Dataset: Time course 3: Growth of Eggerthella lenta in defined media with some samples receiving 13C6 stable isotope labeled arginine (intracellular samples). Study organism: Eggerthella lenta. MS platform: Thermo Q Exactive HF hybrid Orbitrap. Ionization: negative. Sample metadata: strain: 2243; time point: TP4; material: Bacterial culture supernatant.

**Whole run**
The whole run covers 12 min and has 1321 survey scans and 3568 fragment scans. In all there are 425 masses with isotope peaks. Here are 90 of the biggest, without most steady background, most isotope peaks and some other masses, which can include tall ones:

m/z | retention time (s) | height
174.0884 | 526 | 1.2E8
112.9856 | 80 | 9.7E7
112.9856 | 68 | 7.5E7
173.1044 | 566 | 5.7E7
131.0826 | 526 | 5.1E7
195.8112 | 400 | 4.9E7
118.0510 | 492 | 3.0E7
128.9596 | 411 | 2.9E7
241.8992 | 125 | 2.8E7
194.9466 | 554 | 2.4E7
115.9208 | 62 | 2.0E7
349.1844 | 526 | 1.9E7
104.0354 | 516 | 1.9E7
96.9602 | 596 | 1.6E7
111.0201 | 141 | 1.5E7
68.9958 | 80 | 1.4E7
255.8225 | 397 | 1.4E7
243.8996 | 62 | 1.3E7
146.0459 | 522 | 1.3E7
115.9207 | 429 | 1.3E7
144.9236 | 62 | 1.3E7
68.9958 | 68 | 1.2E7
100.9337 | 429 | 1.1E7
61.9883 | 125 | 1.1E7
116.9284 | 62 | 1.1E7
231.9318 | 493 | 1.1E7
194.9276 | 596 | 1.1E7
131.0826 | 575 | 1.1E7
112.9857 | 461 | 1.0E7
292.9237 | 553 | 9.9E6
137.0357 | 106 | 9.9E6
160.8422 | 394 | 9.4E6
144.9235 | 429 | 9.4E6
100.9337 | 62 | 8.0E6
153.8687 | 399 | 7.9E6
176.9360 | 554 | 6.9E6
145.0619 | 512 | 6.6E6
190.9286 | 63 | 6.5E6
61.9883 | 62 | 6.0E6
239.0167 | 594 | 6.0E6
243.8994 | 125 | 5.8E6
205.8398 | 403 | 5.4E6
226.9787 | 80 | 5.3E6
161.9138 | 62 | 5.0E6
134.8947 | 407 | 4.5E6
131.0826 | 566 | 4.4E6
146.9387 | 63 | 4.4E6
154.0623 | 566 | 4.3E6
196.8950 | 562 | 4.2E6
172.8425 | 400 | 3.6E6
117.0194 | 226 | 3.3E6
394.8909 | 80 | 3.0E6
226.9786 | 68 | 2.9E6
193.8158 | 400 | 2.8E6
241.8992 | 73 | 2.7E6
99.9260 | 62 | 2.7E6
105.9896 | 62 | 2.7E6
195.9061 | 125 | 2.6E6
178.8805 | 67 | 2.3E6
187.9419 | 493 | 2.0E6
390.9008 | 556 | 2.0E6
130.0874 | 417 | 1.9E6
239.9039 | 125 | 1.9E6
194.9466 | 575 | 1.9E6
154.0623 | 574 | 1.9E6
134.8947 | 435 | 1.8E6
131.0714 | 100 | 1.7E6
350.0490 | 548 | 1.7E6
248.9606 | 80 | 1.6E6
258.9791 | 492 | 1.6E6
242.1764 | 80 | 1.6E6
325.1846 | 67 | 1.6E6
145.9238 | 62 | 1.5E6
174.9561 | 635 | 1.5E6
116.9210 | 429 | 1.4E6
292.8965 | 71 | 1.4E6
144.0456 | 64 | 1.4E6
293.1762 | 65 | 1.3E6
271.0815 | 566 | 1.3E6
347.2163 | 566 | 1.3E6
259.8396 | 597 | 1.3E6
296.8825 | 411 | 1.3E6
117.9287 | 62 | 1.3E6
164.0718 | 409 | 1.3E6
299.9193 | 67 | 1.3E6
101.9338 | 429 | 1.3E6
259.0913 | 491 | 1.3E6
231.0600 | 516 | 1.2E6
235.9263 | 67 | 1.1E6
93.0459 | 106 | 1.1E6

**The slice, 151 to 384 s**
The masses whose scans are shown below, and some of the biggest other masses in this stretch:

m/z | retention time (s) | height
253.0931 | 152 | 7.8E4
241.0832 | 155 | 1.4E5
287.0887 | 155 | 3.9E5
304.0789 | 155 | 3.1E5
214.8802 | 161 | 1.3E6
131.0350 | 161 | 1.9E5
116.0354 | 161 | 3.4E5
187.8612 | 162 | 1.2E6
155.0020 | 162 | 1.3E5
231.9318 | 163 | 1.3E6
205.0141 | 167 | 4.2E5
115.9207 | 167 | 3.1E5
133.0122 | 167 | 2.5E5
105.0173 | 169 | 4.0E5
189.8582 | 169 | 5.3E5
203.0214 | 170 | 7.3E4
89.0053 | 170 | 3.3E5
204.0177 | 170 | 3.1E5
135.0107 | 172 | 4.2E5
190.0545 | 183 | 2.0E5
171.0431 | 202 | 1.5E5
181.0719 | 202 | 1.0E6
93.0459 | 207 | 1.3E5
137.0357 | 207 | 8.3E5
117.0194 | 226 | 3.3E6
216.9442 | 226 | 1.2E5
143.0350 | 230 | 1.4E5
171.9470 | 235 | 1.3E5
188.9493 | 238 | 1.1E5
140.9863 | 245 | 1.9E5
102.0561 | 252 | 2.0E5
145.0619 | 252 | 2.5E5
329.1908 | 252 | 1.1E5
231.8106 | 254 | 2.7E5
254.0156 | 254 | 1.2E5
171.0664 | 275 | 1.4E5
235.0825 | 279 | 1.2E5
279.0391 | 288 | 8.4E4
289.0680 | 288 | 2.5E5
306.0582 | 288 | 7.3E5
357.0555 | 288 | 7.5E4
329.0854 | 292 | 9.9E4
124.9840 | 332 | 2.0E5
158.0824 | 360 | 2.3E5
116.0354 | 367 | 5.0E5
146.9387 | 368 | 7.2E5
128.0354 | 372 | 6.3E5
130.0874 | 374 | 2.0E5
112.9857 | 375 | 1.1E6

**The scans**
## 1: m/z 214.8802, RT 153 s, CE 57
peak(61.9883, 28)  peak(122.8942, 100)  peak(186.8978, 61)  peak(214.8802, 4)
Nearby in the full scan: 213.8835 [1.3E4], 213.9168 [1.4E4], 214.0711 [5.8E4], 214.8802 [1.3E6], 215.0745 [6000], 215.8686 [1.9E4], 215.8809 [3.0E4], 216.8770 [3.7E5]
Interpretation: Reads as inorganic or metal-containing ion.

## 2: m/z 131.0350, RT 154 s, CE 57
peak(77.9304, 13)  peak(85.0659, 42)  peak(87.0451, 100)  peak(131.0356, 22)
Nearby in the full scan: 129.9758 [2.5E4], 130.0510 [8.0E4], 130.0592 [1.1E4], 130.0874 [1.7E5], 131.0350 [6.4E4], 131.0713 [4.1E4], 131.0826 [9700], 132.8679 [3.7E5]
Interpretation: Likely formula C5H8O4 ([M-H]-, ion C5H7O4-). This scan alone may not settle the call. The spectrum may be mixed.
Fragment ions: 131.0356 precursor; 87.0451 C4H7O2- (loss of CO2)
Structure candidates for C5H8O4 [M-H]-, most likely first: 2-hydroxy-2-methyl-3-oxobutanoic acid, CC(=O)C(C)(O)C(=O)O 0.06; 5-hydroxy-3-oxopentanoic acid, O=C(O)CC(=O)CCO 0.05; Dimethylmalonic acid, CC(C)(C(=O)O)C(=O)O 0.05; not listed 0.84

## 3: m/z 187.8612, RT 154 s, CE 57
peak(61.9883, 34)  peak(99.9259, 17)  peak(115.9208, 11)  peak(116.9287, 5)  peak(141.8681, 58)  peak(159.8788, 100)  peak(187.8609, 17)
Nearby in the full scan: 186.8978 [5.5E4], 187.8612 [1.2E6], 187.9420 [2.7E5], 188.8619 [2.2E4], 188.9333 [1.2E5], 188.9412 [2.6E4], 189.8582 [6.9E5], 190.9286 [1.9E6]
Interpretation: Reads as inorganic or metal-containing ion.

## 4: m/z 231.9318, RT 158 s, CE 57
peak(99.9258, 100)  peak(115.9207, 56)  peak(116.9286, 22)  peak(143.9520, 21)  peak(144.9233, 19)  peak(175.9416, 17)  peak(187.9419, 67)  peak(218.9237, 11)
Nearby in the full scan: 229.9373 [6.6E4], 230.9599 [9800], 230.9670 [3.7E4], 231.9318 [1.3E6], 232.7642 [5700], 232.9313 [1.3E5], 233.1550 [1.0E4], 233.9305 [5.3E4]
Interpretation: Reads as inorganic or metal-containing ion.

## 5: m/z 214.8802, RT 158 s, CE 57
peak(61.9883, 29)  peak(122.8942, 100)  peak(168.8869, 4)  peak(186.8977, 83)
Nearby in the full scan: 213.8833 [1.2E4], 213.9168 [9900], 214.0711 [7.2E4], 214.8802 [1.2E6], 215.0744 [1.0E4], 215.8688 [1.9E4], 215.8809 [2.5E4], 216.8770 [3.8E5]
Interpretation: Reads as inorganic or metal-containing ion.

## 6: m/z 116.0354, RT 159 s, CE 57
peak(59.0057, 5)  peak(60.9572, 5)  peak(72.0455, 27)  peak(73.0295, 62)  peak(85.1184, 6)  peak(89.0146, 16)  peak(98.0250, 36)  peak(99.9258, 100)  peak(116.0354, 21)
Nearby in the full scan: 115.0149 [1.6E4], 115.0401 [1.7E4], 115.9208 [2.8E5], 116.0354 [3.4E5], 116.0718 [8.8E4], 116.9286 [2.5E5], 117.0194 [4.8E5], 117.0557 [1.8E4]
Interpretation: Ion formula C4H6NO3-; adduct and structure open. The spectrum may be mixed.
Fragment ions: 116.0354 precursor; 98.0250 C4H4NO2- (loss of H2O); 73.0295 C3H5O2- (loss of HNCO); 72.0455 C3H6NO- (loss of CO2)

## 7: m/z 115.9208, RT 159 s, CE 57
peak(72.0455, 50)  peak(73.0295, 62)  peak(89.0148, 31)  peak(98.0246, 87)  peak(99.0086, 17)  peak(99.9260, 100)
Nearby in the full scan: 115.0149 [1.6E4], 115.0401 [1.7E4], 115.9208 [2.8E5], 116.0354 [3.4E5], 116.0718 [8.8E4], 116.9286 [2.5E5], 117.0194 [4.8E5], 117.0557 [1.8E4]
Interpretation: No formula scored well. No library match. The spectrum may be mixed.

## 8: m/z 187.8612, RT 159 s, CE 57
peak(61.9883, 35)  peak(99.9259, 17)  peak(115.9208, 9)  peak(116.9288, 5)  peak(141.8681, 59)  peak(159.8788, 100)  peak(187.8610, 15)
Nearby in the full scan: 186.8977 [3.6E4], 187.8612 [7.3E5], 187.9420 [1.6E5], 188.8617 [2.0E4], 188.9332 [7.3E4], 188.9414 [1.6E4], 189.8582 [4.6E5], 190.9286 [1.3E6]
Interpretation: Reads as inorganic or metal-containing ion.

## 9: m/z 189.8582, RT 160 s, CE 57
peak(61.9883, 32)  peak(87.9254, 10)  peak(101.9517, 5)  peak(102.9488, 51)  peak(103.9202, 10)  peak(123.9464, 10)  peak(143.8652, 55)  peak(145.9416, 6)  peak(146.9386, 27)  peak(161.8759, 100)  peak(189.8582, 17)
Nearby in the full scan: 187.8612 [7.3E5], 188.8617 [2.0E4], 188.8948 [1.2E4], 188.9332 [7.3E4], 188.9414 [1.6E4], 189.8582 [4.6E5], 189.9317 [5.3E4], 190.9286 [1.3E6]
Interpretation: Reads as inorganic or metal-containing ion.

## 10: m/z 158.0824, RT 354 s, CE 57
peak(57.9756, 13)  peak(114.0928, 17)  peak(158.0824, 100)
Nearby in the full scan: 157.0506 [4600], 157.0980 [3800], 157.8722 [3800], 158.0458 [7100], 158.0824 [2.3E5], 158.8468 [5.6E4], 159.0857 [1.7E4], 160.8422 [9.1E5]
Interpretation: Likely formula C7H13NO3 ([M-H]-, ion C7H12NO3-).
Fragment ions: 158.0824 precursor; 114.0928 C6H12NO- (loss of CO2)
Structure candidates for C7H13NO3 [M-H]-, most likely first: 3-amino-5-methyl-2-oxohexanoic acid, CC(C)CC(N)C(=O)C(=O)O 0.09; 2-(2-methylbutylamino)-2-oxoacetic acid, CCC(C)CNC(=O)C(=O)O 0.08; 2-(2,2-dimethylpropanoylamino)acetic acid, CC(C)(C)C(=O)NCC(=O)O 0.06; not listed 0.77

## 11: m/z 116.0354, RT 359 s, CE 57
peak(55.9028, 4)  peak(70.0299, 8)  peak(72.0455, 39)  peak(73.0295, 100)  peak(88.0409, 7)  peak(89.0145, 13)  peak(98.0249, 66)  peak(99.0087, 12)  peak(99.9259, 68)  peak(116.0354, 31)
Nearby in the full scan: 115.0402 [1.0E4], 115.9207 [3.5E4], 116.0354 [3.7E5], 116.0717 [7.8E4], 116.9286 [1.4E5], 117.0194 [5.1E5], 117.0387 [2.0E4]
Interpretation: Ion formula C4H6NO3-; adduct and structure open.
Fragment ions: 116.0354 precursor; 99.0087 C4H3O3- (loss of NH3); 98.0249 C4H4NO2- (loss of H2O); 88.0409 C3H6NO2- (loss of CO); 73.0295 C3H5O2- (loss of HNCO); 72.0455 C3H6NO- (loss of CO2); 70.0299 C3H4NO- (loss of CH2O2)

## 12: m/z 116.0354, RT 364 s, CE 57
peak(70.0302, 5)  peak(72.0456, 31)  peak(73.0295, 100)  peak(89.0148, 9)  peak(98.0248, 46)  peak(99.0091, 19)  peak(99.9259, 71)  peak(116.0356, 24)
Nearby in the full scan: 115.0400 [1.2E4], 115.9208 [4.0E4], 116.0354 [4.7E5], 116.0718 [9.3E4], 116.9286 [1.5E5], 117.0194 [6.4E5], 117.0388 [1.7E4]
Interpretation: Ion formula C4H6NO3-; adduct and structure open.
Fragment ions: 116.0356 precursor; 99.0091 C4H3O3- (loss of NH3); 98.0248 C4H4NO2- (loss of H2O); 73.0295 C3H5O2- (loss of HNCO); 72.0456 C3H6NO- (loss of CO2); 70.0302 C3H4NO- (loss of CH2O2)

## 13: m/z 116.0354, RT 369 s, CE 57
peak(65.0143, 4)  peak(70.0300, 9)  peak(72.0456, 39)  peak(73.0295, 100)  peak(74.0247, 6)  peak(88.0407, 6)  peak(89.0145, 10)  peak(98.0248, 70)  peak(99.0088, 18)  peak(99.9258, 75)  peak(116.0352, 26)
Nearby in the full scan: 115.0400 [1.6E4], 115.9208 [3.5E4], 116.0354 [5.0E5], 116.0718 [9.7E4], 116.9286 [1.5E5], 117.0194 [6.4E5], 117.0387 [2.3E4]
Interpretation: Ion formula C4H6NO3-; adduct and structure open.
Fragment ions: 116.0352 precursor; 99.0088 C4H3O3- (loss of NH3); 98.0248 C4H4NO2- (loss of H2O); 88.0407 C3H6NO2- (loss of CO); 74.0247 C2H4NO2- (loss of C2H2O); 73.0295 C3H5O2- (loss of HNCO); 72.0456 C3H6NO- (loss of CO2); 70.0300 C3H4NO- (loss of CH2O2)

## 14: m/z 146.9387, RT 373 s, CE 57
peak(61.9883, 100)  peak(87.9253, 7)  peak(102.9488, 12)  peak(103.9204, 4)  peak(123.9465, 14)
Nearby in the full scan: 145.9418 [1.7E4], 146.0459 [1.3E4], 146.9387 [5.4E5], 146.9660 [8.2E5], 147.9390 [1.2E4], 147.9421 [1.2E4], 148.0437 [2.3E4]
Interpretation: Reads as inorganic or metal-containing ion. The spectrum may be mixed.

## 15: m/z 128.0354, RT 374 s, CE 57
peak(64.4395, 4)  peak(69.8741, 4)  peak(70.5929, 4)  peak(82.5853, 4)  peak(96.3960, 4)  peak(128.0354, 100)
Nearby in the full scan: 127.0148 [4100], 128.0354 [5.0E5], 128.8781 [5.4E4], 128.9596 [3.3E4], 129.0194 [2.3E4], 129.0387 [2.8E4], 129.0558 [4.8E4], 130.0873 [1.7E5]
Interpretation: Best ion formula, uncertain: C5H6NO3-. This scan alone may not settle the call.

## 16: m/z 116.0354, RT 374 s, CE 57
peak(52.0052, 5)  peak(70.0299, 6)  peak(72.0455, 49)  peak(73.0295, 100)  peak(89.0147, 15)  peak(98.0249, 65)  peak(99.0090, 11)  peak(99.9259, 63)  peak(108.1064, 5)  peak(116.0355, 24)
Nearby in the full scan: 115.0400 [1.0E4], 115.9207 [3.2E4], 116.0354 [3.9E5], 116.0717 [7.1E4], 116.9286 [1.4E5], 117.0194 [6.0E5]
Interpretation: Ion formula C4H6NO3-; adduct and structure open.
Fragment ions: 116.0355 precursor; 99.0090 C4H3O3- (loss of NH3); 98.0249 C4H4NO2- (loss of H2O); 73.0295 C3H5O2- (loss of HNCO); 72.0455 C3H6NO- (loss of CO2); 70.0299 C3H4NO- (loss of CH2O2)

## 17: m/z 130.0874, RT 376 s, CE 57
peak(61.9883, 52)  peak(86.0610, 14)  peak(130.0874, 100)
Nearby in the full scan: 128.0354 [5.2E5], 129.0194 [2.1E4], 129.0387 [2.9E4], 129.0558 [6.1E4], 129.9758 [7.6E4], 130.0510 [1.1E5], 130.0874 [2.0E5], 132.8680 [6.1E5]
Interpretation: Ion formula C6H12NO2-; adduct and structure open. This scan alone may not settle the call.

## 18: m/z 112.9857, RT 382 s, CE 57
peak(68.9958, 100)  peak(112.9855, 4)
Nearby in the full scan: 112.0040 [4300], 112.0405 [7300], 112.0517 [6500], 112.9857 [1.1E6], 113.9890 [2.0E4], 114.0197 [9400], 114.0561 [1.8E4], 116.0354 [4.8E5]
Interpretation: [M-H]- of C2HF3O2; best candidate, uncertain: Trifluoroacetic acid, O=C(O)C(F)(F)F. Class: Carboxylic acids and derivatives. This scan alone may not settle the call.
Fragment ions: 112.9855 precursor; 68.9958 CF3- (loss of CO2)
Structure candidates for C2HF3O2 [M-H]-, most likely first: Trifluoroacetic acid, O=C(O)C(F)(F)F 0.66; 2,2-difluoro-2-hydroxyacetyl fluoride, O=C(F)C(O)(F)F 0.04; not listed 0.30

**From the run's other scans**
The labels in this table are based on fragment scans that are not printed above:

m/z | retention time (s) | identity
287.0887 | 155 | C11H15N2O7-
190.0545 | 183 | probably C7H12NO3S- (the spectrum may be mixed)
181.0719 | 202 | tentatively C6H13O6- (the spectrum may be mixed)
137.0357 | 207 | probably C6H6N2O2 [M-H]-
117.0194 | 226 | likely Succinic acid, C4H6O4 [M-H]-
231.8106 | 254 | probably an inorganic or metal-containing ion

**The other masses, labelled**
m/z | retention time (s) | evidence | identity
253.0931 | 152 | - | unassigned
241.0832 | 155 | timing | probably [M-H]- of the molecule that gives 287.0887 (C10H14N2O5)
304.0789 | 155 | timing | probably [M+NO3]- of the molecule that gives 287.0887 (C10H14N2O5)
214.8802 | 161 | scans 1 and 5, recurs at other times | probably an inorganic or metal-containing ion (perhaps background, or a peak's tail)
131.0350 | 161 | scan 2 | probably C5H8O4 [M-H]- (the spectrum may be mixed)
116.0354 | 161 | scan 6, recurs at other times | C4H6NO3- (the spectrum may be mixed) (perhaps background, or a peak's tail)
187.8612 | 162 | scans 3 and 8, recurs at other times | probably an inorganic or metal-containing ion (perhaps background, or a peak's tail)
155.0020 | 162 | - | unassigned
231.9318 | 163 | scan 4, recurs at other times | probably an inorganic or metal-containing ion (perhaps background, or a peak's tail)
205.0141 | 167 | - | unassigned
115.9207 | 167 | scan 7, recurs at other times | unassigned (perhaps background, or a peak's tail)
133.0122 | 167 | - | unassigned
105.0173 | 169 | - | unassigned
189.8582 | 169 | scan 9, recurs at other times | probably an inorganic or metal-containing ion (perhaps background, or a peak's tail)
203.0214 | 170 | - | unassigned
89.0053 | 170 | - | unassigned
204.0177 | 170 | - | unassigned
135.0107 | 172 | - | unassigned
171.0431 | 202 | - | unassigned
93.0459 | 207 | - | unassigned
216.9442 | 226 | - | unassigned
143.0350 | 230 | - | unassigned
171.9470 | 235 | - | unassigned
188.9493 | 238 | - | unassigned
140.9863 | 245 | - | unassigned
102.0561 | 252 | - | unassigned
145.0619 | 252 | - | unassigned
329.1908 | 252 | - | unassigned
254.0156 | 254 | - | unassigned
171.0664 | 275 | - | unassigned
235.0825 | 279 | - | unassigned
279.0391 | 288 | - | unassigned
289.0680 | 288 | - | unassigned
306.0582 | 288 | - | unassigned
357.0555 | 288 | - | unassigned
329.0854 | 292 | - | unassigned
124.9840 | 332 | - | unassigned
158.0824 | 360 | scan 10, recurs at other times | probably C7H13NO3 [M-H]- (perhaps background, or a peak's tail)
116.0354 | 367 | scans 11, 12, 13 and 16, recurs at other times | C4H6NO3- (perhaps background, or a peak's tail)
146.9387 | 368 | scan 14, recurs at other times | probably an inorganic or metal-containing ion (perhaps background, or a peak's tail)
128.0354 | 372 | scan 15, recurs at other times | tentatively C5H6NO3- (perhaps background, or a peak's tail)
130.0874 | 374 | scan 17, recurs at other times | probably C6H12NO2- (perhaps background, or a peak's tail)
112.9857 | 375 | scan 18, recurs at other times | tentatively Trifluoroacetic acid, C2HF3O2 [M-H]-, usually a lab contaminant (perhaps background, or a peak's tail)

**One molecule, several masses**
- At 155 s, 3 masses probably come from one molecule, C10H14N2O5: 287.0887 [M+HCOO]-, 241.0832 [M-H]- and 304.0789 [M+NO3]-.